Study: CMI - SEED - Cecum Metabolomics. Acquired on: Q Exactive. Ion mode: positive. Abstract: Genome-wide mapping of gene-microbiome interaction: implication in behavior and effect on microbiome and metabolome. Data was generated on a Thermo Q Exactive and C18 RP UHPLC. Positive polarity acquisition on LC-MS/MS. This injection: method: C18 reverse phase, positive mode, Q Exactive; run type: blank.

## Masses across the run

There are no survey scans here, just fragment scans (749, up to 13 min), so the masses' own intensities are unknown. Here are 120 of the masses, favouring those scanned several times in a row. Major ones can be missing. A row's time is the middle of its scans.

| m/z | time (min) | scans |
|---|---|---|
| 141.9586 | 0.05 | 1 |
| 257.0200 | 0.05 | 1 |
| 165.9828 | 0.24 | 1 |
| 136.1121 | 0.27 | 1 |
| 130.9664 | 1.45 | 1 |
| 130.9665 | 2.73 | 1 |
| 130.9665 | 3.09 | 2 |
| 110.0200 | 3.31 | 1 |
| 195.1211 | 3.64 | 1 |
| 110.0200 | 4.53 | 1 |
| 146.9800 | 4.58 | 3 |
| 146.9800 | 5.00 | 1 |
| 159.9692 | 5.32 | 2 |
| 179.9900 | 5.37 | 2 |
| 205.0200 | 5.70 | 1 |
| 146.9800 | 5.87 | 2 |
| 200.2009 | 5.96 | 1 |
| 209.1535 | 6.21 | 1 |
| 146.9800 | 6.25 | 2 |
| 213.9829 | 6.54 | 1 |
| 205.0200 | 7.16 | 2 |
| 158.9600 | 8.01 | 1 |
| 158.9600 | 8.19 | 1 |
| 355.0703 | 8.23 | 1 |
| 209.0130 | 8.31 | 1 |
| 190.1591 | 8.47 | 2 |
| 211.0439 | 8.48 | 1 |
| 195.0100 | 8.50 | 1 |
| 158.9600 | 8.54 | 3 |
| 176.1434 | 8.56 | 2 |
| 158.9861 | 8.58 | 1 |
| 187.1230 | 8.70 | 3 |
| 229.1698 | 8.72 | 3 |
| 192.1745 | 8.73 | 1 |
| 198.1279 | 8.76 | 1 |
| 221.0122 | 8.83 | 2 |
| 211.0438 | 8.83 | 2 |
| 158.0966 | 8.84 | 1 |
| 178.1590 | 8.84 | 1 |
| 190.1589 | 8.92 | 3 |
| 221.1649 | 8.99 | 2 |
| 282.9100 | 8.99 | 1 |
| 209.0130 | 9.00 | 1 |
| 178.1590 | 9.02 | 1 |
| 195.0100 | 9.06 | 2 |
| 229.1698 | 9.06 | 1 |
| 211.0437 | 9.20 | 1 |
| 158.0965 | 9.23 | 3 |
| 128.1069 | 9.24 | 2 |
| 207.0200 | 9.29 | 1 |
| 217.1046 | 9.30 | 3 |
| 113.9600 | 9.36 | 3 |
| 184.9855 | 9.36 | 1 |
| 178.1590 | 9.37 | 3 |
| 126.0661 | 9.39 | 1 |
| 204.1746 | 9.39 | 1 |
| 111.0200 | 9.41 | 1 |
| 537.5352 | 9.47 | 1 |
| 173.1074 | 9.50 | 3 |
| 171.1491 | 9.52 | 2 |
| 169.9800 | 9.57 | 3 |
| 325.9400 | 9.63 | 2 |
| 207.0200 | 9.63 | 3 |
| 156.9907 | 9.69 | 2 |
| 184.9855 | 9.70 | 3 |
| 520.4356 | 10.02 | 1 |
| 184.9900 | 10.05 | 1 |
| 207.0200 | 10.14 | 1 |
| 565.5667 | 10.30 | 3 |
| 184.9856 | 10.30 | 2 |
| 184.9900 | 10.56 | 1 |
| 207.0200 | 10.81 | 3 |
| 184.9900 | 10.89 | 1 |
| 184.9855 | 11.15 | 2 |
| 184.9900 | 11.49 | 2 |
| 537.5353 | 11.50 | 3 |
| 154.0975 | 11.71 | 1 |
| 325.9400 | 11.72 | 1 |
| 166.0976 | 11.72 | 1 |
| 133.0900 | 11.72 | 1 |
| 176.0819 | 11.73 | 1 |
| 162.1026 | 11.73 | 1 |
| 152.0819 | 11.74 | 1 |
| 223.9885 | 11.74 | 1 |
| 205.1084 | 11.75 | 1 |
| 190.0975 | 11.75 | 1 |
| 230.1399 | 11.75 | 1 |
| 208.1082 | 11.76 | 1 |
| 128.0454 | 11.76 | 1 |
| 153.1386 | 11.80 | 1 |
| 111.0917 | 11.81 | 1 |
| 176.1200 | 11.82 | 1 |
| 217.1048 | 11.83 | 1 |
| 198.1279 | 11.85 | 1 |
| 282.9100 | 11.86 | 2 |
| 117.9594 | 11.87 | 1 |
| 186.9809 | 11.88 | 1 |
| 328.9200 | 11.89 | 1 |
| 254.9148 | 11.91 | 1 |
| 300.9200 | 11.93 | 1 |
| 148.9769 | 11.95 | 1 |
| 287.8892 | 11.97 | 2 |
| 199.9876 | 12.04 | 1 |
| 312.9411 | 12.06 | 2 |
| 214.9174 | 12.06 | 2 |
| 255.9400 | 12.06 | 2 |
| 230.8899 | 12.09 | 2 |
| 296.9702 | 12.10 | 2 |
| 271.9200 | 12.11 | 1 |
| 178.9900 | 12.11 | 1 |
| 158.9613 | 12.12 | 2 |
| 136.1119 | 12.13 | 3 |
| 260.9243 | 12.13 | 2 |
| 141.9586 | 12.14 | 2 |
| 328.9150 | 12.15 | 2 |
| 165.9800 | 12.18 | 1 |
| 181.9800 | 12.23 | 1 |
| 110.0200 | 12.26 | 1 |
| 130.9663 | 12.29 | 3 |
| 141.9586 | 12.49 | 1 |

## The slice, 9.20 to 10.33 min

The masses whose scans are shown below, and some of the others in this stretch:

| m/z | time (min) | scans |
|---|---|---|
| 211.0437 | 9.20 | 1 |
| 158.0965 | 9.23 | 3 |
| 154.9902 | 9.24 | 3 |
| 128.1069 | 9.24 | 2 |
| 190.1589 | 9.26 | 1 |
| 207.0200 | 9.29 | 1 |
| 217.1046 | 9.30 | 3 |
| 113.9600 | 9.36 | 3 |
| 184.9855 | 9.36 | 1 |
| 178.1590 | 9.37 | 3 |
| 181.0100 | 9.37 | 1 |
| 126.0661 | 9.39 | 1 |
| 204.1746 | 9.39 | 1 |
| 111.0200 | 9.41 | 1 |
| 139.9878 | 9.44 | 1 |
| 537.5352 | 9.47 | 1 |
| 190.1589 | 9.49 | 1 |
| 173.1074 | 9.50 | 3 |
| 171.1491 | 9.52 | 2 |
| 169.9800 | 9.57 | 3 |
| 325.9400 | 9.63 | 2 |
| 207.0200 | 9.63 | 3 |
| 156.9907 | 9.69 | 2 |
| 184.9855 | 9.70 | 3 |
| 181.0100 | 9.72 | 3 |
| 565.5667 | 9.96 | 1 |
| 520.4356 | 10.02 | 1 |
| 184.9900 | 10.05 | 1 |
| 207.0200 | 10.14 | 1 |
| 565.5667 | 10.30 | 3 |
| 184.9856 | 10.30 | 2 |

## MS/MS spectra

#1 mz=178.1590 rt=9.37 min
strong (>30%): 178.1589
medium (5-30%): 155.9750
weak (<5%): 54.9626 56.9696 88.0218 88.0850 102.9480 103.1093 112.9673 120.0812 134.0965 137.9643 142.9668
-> Ion formula C12H20N+; adduct and structure open. A better scan would help confirm this.

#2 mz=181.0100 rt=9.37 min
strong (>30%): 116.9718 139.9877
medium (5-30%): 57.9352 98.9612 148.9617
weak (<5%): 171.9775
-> Likely inorganic or metal-containing ion.

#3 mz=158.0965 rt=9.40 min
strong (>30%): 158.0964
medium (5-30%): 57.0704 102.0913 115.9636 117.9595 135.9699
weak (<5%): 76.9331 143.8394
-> Likely inorganic or metal-containing ion. A better scan would help confirm this.

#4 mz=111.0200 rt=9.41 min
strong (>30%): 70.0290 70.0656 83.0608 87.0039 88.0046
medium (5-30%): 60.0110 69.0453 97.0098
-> Unassigned.

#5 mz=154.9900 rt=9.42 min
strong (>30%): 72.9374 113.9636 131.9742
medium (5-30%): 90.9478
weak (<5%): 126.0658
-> Likely inorganic or metal-containing ion.

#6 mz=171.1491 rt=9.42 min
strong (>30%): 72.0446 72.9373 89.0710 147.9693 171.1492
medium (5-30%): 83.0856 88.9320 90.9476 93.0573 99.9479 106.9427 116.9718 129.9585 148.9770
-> Ion formula C9H19N2O+; adduct and structure open. A better scan would help confirm this.

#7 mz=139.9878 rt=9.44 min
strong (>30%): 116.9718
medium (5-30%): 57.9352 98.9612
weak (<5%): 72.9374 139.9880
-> Likely inorganic or metal-containing ion.

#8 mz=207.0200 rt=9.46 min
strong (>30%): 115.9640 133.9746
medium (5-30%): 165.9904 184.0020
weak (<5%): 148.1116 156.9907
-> Likely inorganic or metal-containing ion. A better scan would help confirm this.

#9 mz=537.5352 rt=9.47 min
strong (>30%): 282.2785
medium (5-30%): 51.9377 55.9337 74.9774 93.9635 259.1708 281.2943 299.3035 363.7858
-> Ion formula C34H69N2O2+; adduct and structure open. A better scan would help confirm this.
Peak assignments:
282.2785 C18H36NO+
281.2943 C18H37N2+
Structure candidates for C34H68N2O2 [M+H]+, most likely first:
0.42 N-[2-(hexadecanoylamino)ethyl]hexadecanamide, CCCCCCCCCCCCCCCC(=O)NCCNC(=O)CCCCCCCCCCCCCCC
0.16 2-hexyl-N-[2-(2-hexyldecanoylamino)ethyl]decanamide, CCCCCCCCC(CCCCCC)C(=O)NCCNC(=O)C(CCCCCC)CCCCCCCC
0.04 2-pentyl-N-[2-(2-pentylundecanoylamino)ethyl]undecanamide, CCCCCCCCCC(CCCCC)C(=O)NCCNC(=O)C(CCCCC)CCCCCCCCC
0.38 not listed

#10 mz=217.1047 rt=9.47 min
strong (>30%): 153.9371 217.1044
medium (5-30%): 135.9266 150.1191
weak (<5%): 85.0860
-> Likely inorganic or metal-containing ion. A better scan would help confirm this.

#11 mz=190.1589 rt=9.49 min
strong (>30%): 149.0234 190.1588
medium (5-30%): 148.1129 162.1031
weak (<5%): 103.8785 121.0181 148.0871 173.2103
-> Ion formula C13H20N+; adduct and structure open. A better scan would help confirm this.

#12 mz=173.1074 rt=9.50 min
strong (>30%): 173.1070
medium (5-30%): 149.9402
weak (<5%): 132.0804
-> Ion formula probably C11H13N2+. A better scan would help confirm this.

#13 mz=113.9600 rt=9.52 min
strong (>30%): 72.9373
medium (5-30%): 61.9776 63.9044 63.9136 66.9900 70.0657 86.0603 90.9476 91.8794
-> Likely inorganic or metal-containing ion.

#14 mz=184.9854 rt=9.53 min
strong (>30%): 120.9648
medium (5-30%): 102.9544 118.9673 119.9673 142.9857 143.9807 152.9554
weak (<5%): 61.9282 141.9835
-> Likely inorganic or metal-containing ion.

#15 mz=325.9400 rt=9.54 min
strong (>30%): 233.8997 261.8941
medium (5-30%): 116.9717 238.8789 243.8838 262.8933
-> Likely inorganic or metal-containing ion.

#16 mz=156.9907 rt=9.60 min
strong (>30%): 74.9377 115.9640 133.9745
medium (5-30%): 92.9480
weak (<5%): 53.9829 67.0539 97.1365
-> Likely inorganic or metal-containing ion.

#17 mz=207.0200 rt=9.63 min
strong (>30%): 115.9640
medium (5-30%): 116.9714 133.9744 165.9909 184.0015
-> Likely inorganic or metal-containing ion. A better scan would help confirm this.

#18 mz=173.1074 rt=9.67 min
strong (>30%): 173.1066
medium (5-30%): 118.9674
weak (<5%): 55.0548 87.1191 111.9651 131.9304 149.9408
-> Ion formula C11H13N2+; adduct and structure open. A better scan would help confirm this.

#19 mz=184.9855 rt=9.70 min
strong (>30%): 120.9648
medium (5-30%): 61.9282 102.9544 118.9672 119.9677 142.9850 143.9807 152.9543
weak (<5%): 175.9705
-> Likely inorganic or metal-containing ion.

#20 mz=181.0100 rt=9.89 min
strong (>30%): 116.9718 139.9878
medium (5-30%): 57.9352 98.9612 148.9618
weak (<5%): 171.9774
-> Likely inorganic or metal-containing ion.

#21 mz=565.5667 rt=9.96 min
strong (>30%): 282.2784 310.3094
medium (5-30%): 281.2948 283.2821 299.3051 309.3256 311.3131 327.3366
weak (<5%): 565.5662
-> Likely N-[2-(hexadecanoylamino)ethyl]octadecanamide, CCCCCCCCCCCCCCCCCC(=O)NCCNC(=O)CCCCCCCCCCCCCCC or a close isomer (C36H72N2O2, [M+H]+). Likely class: Fatty Acyls.
Peak assignments:
565.5662 precursor
327.3366 C20H43N2O+
310.3094 C20H40NO+
309.3256 C20H41N2+
299.3051 C18H39N2O+
282.2784 C18H36NO+
281.2948 C18H37N2+

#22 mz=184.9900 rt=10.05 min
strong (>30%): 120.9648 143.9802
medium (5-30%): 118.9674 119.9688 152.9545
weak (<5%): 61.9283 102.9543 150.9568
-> Likely inorganic or metal-containing ion.

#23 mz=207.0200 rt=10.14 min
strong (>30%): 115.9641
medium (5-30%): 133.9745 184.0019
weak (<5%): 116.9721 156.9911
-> Likely inorganic or metal-containing ion. A better scan would help confirm this.

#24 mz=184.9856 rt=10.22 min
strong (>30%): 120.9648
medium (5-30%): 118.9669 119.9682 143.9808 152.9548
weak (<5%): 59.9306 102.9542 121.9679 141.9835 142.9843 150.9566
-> Likely inorganic or metal-containing ion.

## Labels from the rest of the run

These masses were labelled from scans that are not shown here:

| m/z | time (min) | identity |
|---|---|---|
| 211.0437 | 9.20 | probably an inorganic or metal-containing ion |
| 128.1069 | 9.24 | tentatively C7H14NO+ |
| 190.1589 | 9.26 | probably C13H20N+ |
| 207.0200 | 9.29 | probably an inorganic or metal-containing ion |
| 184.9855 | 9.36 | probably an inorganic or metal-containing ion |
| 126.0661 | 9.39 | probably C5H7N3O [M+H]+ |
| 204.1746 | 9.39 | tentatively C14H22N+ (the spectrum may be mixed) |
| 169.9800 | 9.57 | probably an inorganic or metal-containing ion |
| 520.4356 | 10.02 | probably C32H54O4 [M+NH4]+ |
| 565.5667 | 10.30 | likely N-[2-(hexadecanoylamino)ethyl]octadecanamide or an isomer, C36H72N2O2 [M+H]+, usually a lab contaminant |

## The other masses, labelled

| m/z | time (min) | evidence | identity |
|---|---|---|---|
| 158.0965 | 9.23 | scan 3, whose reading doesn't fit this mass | no label |
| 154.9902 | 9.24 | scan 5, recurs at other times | probably an inorganic or metal-containing ion (perhaps background, or a peak's tail) |
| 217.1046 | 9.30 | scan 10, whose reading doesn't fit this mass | no label |
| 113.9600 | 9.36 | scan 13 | probably an inorganic or metal-containing ion |
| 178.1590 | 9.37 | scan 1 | probably C12H20N+ |
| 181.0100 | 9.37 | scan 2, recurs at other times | probably an inorganic or metal-containing ion (perhaps background, or a peak's tail) |
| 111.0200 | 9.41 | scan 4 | no label |
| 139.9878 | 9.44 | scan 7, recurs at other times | probably an inorganic or metal-containing ion (perhaps background, or a peak's tail) |
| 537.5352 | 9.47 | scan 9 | probably C34H69N2O2+ |
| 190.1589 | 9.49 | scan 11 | probably C13H20N+ |
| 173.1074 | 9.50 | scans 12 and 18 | tentatively C11H13N2+ |
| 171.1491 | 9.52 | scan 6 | probably C9H19N2O+ |
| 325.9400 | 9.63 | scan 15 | probably an inorganic or metal-containing ion |
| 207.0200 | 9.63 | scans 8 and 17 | probably an inorganic or metal-containing ion |
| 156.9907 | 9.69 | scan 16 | probably an inorganic or metal-containing ion |
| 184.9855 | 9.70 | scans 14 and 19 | probably an inorganic or metal-containing ion |
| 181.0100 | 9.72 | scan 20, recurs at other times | probably an inorganic or metal-containing ion (perhaps background, or a peak's tail) |
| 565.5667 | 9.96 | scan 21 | likely N-[2-(hexadecanoylamino)ethyl]octadecanamide or an isomer, C36H72N2O2 [M+H]+, usually a lab contaminant |
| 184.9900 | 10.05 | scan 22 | probably an inorganic or metal-containing ion |
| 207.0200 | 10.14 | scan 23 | probably an inorganic or metal-containing ion |
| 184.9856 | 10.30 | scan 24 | probably an inorganic or metal-containing ion |